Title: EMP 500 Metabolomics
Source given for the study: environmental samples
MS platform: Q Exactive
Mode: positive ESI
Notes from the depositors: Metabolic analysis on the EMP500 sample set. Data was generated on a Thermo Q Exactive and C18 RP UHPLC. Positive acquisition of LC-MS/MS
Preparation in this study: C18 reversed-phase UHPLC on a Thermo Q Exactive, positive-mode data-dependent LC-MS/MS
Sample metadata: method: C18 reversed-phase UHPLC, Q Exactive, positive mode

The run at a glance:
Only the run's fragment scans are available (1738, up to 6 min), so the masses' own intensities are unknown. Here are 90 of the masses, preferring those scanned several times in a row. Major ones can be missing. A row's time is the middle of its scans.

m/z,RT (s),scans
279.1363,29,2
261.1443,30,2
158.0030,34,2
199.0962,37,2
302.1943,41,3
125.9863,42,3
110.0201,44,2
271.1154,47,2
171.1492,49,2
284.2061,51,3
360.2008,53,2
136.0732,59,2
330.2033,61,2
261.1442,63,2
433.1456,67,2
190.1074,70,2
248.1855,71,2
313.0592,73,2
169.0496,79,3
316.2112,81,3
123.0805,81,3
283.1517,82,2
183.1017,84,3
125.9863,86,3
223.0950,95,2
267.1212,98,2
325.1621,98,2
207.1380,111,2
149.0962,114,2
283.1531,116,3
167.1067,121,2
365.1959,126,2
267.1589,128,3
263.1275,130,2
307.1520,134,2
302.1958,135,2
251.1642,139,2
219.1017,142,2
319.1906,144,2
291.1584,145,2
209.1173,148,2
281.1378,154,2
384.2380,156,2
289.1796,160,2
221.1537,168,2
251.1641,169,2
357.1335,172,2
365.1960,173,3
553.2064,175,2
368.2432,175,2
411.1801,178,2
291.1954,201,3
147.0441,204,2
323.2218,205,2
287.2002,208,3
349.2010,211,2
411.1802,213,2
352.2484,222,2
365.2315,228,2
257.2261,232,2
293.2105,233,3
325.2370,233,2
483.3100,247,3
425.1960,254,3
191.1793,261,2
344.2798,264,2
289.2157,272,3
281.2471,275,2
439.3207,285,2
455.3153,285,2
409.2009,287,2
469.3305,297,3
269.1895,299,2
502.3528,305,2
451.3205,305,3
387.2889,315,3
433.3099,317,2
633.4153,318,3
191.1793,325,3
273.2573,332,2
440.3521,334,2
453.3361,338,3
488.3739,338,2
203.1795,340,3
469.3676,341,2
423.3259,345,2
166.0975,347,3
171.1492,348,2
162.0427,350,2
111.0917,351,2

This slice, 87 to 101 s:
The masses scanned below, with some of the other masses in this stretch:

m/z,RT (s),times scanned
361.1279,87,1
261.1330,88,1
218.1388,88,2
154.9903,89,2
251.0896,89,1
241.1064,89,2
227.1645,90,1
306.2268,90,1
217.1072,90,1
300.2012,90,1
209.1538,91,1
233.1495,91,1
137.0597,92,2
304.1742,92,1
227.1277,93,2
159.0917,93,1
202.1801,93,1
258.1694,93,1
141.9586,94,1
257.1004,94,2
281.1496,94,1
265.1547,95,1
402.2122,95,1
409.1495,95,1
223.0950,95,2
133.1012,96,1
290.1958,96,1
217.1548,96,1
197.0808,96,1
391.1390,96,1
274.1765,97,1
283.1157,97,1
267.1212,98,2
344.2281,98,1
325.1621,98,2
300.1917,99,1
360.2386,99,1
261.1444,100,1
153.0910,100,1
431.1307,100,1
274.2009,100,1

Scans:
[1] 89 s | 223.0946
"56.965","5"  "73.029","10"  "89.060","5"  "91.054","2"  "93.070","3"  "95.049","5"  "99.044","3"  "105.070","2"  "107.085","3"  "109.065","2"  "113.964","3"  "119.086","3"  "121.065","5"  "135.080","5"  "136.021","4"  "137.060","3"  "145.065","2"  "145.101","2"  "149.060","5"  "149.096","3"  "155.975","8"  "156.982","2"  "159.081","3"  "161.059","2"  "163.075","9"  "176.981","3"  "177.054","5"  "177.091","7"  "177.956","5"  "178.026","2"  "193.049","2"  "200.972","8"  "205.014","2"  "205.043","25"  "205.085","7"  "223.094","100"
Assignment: Best ion formula, uncertain: C10H16NaO4+. Another ion of the same compound would help confirm this.

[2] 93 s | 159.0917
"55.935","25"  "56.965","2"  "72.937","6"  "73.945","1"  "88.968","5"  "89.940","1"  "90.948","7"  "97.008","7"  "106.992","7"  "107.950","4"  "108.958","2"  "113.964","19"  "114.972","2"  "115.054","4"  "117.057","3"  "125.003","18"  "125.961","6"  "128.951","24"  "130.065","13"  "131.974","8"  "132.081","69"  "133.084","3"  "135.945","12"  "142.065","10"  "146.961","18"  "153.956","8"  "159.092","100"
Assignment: The ion is C10H11N2+.

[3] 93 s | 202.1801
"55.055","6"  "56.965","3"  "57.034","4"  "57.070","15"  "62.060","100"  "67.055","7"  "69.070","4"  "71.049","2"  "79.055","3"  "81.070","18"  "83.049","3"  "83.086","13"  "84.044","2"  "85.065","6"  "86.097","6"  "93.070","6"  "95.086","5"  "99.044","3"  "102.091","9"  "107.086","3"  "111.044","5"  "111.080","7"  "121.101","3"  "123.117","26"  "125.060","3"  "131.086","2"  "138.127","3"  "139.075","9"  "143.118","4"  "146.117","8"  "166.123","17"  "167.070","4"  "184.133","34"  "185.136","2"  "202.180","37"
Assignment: [M+H]+ of C11H23NO2, probably 4-Hydroxy-1-(2-hydroxyethyl)-2,2,6,6-tetramethylpiperidine, CC1(C)CC(O)CC(C)(C)N1CCO. (p = 0.78).
Possible structures for C11H23NO2 [M+H]+ (probability): 4-Hydroxy-1-(2-hydroxyethyl)-2,2,6,6-tetramethylpiperidine, CC1(C)CC(O)CC(C)(C)N1CCO: 0.78 | other: 0.22
Peaks: m/z 55.055 C4H7+ | m/z 57.070 C4H9+ | m/z 62.060 C2H8NO+ | m/z 67.055 C5H7+ | m/z 81.070 C6H9+ | m/z 83.086 C6H11+ | m/z 85.065 C5H9O+ | m/z 86.097 C5H12N+ | m/z 93.070 C7H9+ | m/z 95.086 C7H11+ | m/z 102.091 C5H12NO+ | m/z 111.080 C7H11O+ | m/z 146.117 C7H16NO2+ (loss of C4H8) | m/z 202.180 C11H24NO2+ (precursor)

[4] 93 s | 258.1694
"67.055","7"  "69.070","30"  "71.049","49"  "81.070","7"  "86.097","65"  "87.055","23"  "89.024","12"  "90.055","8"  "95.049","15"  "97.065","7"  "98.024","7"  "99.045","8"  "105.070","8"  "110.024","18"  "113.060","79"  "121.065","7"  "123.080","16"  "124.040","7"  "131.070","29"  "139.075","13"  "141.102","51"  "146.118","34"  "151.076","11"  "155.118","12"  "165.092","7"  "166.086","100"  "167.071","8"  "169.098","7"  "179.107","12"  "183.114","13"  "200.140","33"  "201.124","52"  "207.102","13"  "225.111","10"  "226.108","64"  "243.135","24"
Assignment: Best ion formula, uncertain: C13H24NO4+. Another ion of the same compound would help confirm this.

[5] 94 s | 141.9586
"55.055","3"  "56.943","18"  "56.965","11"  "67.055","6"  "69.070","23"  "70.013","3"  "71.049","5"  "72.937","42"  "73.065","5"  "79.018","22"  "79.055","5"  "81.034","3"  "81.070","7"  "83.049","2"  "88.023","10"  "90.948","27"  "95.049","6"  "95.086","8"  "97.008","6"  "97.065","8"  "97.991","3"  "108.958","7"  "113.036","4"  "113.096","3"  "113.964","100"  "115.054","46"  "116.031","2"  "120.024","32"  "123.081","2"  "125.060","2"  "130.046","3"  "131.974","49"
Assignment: Likely inorganic or metal-containing ion. (p = 0.80)

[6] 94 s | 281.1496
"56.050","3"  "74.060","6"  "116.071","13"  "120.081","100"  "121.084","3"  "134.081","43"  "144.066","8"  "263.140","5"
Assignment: C14H21N2O4+; most likely C14H20N2O4 as [M+H]+. No structure assigned. (p = 1.00).
Possible structures for C14H20N2O4 [M+H]+ (probability): COC(=O)C(NC(=O)C(N)Cc1ccccc1)C(C)O (in silico): 0.21 | other: 0.79
Peaks: m/z 74.060 C3H8NO+ | m/z 116.071 C5H10NO2+ | m/z 120.081 C8H10N+ | m/z 134.081 C5H12NO3+ | m/z 144.066 C6H10NO3+ | m/z 263.140 C14H19N2O3+ (loss of H2O)

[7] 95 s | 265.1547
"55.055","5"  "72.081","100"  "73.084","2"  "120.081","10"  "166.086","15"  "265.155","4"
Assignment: Likely Valylphenylalanine, CC(C)C(N)C(=O)NC(Cc1ccccc1)C(=O)O or a close isomer (C14H20N2O3, [M+H]+). (p = 0.77).
Peaks: m/z 55.055 C4H7+ | m/z 72.081 C4H10N+ | m/z 120.081 C8H10N+ | m/z 166.086 C9H12NO2+ (loss of C5H9NO) | m/z 265.155 C14H21N2O3+ (precursor)

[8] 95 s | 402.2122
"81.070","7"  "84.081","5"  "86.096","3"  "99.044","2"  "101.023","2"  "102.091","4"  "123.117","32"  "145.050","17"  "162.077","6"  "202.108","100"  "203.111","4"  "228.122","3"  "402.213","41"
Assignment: C19H32NO8+; most likely C19H31NO8 as [M+H]+. No structure assigned. (p = 0.98).
Possible structures for C19H31NO8 [M+H]+ (probability): CC1(C)CC(OC(=O)CCC(=O)O)CC(C)(C)N1CCOC(=O)CCC(=O)O (in silico): 0.22 | other: 0.78
Peaks: m/z 81.070 C6H9+ | m/z 84.081 C5H10N+ | m/z 145.050 C6H9O4+ | m/z 162.077 C6H12NO4+ | m/z 202.108 C9H16NO4+ | m/z 402.213 C19H32NO8+ (precursor)

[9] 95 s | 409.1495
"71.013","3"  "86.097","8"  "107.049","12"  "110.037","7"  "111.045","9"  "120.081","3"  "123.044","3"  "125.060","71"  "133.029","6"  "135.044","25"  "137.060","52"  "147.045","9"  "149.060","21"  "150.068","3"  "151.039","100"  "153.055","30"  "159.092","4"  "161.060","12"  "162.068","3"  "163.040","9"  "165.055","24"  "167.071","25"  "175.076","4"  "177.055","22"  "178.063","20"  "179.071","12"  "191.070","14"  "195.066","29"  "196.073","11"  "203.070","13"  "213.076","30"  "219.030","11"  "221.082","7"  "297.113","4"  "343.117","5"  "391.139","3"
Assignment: C20H25O9+; most likely C20H24O9 as [M+H]+. No structure assigned. (p = 0.96).
Possible structures for C20H24O9 [M+H]+ (probability): COc1cc(C(=O)C(CO)Oc2ccc(C(O)C(O)CO)cc2OC)ccc1O (in silico): 0.14 | other: 0.86
Peaks: m/z 107.049 C7H7O+ | m/z 111.045 C6H7O2+ | m/z 125.060 C7H9O2+ | m/z 133.029 C8H5O2+ | m/z 135.044 C8H7O2+ | m/z 137.060 C8H9O2+ | m/z 147.045 C9H7O2+ | m/z 149.060 C9H9O2+ | m/z 151.039 C8H7O3+ | m/z 153.055 C8H9O3+ | m/z 161.060 C10H9O2+ | m/z 163.040 C9H7O3+ | m/z 165.055 C9H9O3+ | m/z 167.071 C9H11O3+ | m/z 177.055 C10H9O3+ | m/z 178.063 C10H10O3+• | m/z 179.071 C10H11O3+ | m/z 191.070 C11H11O3+ | m/z 195.066 C10H11O4+ | m/z 196.073 C10H12O4+• | m/z 203.070 C12H11O3+ | m/z 213.076 C10H13O5+ | m/z 219.030 C11H7O5+ | m/z 221.082 C12H13O4+ | m/z 343.117 C19H19O6+

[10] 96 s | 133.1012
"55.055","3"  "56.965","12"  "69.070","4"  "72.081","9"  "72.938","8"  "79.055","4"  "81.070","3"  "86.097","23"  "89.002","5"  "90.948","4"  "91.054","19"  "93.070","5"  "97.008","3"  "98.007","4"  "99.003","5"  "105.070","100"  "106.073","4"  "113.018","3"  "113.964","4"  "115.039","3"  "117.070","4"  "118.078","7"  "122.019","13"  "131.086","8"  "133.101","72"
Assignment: Precursor loses C2H4 to 105.070, C3H6 to 91.054. By mass alone: 105.070 C8H9+, 91.054 C7H7+.

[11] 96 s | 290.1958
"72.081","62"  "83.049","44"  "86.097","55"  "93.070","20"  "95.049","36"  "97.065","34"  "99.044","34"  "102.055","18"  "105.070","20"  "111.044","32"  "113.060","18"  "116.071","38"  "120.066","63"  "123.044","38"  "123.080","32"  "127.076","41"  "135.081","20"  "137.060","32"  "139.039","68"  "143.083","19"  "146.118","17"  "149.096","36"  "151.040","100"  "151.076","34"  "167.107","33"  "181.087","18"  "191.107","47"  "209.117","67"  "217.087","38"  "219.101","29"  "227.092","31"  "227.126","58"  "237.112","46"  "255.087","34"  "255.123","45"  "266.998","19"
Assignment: Best ion formula, uncertain: C14H28NO5+. (p = 0.58).
Peaks: m/z 72.081 C4H10N+ | m/z 83.049 C5H7O+ | m/z 86.097 C5H12N+ | m/z 93.070 C7H9+ | m/z 95.049 C6H7O+ | m/z 97.065 C6H9O+ | m/z 99.044 C5H7O2+ | m/z 102.055 C4H8NO2+ | m/z 105.070 C8H9+ | m/z 111.044 C6H7O2+ | m/z 113.060 C6H9O2+ | m/z 116.071 C5H10NO2+ | m/z 120.066 C4H10NO3+ | m/z 123.044 C7H7O2+ | m/z 123.080 C8H11O+ | m/z 127.076 C7H11O2+ | m/z 135.081 C9H11O+ | m/z 137.060 C8H9O2+ | m/z 139.039 C7H7O3+ | m/z 146.118 C7H16NO2+ | m/z 149.096 C10H13O+ | m/z 151.040 C8H7O3+ | m/z 151.076 C9H11O2+ | m/z 191.107 C12H15O2+ | m/z 209.117 C12H17O3+

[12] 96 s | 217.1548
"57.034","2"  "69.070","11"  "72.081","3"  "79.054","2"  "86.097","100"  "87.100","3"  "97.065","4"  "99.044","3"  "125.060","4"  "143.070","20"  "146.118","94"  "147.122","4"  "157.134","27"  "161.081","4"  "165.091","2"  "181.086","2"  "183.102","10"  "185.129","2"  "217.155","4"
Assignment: C10H21N2O3+; most likely C10H20N2O3 as [M+H]+. No structure assigned. (p = 0.78).
Peaks: m/z 69.070 C5H9+ | m/z 86.097 C5H12N+ | m/z 97.065 C6H9O+ | m/z 125.060 C7H9O2+ | m/z 143.070 C7H11O3+ (loss of C3H10N2) | m/z 146.118 C7H16NO2+ (loss of C3H5NO) | m/z 157.134 C8H17N2O+ (loss of C2H4O2) | m/z 217.155 C10H21N2O3+ (precursor)

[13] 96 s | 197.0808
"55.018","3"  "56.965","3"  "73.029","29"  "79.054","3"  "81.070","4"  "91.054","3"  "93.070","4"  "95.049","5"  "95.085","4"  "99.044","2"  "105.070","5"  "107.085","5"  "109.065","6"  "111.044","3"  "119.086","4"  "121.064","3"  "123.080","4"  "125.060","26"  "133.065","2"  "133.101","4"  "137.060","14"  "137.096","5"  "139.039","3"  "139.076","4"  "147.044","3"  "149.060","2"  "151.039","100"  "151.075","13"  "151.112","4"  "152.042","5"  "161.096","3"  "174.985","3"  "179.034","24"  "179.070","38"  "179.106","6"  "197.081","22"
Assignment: [M+H]+ of C10H12O4; best candidate, uncertain: beta-Hydroxypropiovanillone, COc1cc(C(=O)CCO)ccc1O. (p = 0.54). Likely class: Organooxygen compounds.
Possible structures for C10H12O4 [M+H]+ (probability): beta-Hydroxypropiovanillone, COc1cc(C(=O)CCO)ccc1O: 0.54 | 3-hydroxy-1-(3-hydroxy-4-methoxyphenyl)propan-1-one, COc1ccc(C(=O)CCO)cc1O: 0.03 | other: 0.43
Peaks: m/z 73.029 C3H5O2+ | m/z 81.070 C6H9+ | m/z 93.070 C7H9+ | m/z 95.049 C6H7O+ | m/z 105.070 C8H9+ (loss of C2H4O4) | m/z 107.085 C8H11+ (loss of C2H2O4) | m/z 109.065 C7H9O+ (loss of C3H4O3) | m/z 125.060 C7H9O2+ (loss of C3H4O2) | m/z 137.060 C8H9O2+ (loss of C2H4O2) | m/z 139.076 C8H11O2+ (loss of C2H2O2) | m/z 151.039 C8H7O3+ (loss of C2H6O) | m/z 151.075 C9H11O2+ (loss of CH2O2) | m/z 179.070 C10H11O3+ (loss of H2O) | m/z 197.081 C10H13O4+ (precursor)

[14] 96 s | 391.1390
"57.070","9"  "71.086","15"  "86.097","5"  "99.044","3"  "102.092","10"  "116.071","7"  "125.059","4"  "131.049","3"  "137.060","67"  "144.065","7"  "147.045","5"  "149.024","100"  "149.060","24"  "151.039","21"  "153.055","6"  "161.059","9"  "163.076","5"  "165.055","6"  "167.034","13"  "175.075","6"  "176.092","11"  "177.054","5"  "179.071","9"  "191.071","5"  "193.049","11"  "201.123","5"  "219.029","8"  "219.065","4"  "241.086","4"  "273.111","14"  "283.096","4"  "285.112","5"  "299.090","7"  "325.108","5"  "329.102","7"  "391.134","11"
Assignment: Elutes with scan 9, and the two masses fit one molecule, C20H24O9, as [M+H]+ there and [M+H-H2O]+ here. Without that clue: Reads as calcium adduct ion (CaC14H27N2O8+). (p = 0.50)

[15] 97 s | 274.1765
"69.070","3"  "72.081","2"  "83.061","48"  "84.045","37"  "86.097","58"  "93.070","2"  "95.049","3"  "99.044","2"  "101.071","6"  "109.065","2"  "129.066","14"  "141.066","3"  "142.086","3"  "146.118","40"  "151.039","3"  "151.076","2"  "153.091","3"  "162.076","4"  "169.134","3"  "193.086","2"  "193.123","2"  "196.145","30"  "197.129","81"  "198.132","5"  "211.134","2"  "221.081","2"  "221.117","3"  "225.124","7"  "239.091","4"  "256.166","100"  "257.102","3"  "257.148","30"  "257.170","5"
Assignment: C12H24N3O4+; most likely C12H23N3O4 as [M+H]+. No structure assigned. (p = 0.98).
Possible structures for C12H23N3O4 [M+H]+ (probability): COC(=O)C(CC(C)C)NC(=O)C(N)CCC(N)=O (in silico): 0.18 | other: 0.82
Peaks: m/z 83.061 C4H7N2+ | m/z 84.045 C4H6NO+ | m/z 86.097 C5H12N+ | m/z 101.071 C4H9N2O+ | m/z 129.066 C5H9N2O2+ | m/z 146.118 C7H16NO2+ | m/z 196.145 C10H18N3O+ (loss of C2H6O3) | m/z 197.129 C10H17N2O2+ (loss of C2H7NO2) | m/z 225.124 C11H17N2O3+ | m/z 256.166 C12H22N3O3+ (loss of H2O)

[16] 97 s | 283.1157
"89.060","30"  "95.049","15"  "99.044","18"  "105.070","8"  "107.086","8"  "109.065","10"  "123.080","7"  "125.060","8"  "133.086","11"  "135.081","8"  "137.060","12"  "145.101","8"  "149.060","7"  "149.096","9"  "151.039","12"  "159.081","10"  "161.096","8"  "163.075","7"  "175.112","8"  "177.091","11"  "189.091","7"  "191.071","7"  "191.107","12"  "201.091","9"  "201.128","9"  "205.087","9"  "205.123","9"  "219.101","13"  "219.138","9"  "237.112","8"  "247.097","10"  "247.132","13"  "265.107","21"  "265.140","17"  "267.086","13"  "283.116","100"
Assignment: The ion is C12H20NaO6+. Another ion of the same compound would help confirm this. (p = 0.92).
Peaks: m/z 89.060 C4H9O2+ | m/z 95.049 C6H7O+ | m/z 99.044 C5H7O2+ | m/z 105.070 C8H9+ | m/z 107.086 C8H11+ | m/z 109.065 C7H9O+ | m/z 123.080 C8H11O+ | m/z 125.060 C7H9O2+ | m/z 135.081 C9H11O+ | m/z 137.060 C8H9O2+ | m/z 149.060 C9H9O2+ | m/z 149.096 C10H13O+ | m/z 151.039 C8H7O3+ | m/z 159.081 C11H11O+ | m/z 161.096 C11H13O+ | m/z 163.075 C10H11O2+ | m/z 177.091 C11H13O2+ | m/z 189.091 C12H13O2+ | m/z 191.071 C11H11O3+ | m/z 191.107 C12H15O2+ | m/z 205.087 C12H13O3+ | m/z 283.116 C12H20NaO6+ (precursor)

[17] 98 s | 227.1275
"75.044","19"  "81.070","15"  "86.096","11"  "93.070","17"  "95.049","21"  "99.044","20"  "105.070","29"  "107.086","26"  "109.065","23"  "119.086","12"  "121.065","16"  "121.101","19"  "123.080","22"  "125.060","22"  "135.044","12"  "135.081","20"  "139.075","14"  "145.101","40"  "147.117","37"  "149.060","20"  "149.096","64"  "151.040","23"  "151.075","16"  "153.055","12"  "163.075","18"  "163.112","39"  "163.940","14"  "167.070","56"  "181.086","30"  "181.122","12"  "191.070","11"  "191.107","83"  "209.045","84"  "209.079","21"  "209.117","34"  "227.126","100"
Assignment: Precursor loses H2O to 209.117, 2 H2O to 191.107, C2H6O to 181.086, CH2O2 + H2O to 163.112. By mass alone: 163.112 C11H15O+, 149.096 C10H13O+, 135.081 C9H11O+, 125.060 C7H9O2+, 119.086 C9H11+, 109.065 C7H9O+, 107.086 C8H11+, 105.070 C8H9+, 99.044 C5H7O2+, 93.070 C7H9+, 86.096 C5H12N+, 81.070 C6H9+, 75.044 C3H7O2+.

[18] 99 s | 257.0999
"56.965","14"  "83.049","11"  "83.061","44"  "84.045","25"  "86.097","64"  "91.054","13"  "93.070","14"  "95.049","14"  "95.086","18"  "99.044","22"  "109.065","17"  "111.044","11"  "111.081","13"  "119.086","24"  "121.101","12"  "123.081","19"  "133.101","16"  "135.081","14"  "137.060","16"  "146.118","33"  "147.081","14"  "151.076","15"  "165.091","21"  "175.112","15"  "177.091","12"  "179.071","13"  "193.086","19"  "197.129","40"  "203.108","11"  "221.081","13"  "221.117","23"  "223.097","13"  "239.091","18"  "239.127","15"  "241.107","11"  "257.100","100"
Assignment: By mass alone: 119.086 C9H11+, 111.081 C7H11O+, 99.044 C5H7O2+, 95.086 C7H11+, 95.049 C6H7O+, 93.070 C7H9+, 91.054 C7H7+, 86.097 C5H12N+, 84.045 C4H6NO+, 83.061 C4H7N2+, 83.049 C5H7O+.

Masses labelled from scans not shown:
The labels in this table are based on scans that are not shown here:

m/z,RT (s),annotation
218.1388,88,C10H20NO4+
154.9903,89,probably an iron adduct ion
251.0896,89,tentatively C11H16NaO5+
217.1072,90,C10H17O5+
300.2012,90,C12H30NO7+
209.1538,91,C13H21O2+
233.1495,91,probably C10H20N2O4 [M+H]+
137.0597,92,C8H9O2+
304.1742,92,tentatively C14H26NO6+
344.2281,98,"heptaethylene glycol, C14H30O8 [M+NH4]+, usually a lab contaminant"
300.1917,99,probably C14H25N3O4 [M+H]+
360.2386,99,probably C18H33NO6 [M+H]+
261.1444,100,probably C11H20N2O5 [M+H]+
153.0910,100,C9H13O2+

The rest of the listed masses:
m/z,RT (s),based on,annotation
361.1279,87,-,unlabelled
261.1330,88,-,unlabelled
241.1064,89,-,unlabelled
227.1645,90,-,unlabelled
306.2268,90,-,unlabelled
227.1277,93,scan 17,unlabelled
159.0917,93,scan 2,probably C10H11N2+
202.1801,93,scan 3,"likely 4-Hydroxy-1-(2-hydroxyethyl)-2,2,6,6-tetramethylpiperidine, C11H23NO2 [M+H]+, usually a lab contaminant"
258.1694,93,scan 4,tentatively C13H24NO4+
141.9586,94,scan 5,probably an inorganic or metal-containing ion
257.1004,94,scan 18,unlabelled
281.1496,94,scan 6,probably C14H20N2O4 [M+H]+
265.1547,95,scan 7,"likely Valylphenylalanine or an isomer, C14H20N2O3 [M+H]+"
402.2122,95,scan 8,probably C19H31NO8 [M+H]+
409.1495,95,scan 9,probably C20H24O9 [M+H]+
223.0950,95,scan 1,tentatively C10H16NaO4+
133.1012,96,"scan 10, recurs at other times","unlabelled (perhaps background, or a peak's tail)"
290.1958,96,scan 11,tentatively C14H28NO5+
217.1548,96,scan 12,probably C10H20N2O3 [M+H]+
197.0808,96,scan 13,"tentatively beta-Hydroxypropiovanillone, C10H12O4 [M+H]+"
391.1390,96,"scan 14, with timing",probably [M+H-H2O]+ of the molecule that gives 409.1495 (C20H24O9)
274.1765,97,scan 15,probably C12H23N3O4 [M+H]+
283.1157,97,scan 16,probably C12H20NaO6+
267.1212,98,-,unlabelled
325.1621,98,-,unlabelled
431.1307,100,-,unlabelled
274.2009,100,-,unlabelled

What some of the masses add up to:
- At 95 s, 2 masses probably come from one molecule, C20H24O9: 409.1495 [M+H]+ and 391.1390 [M+H-H2O]+.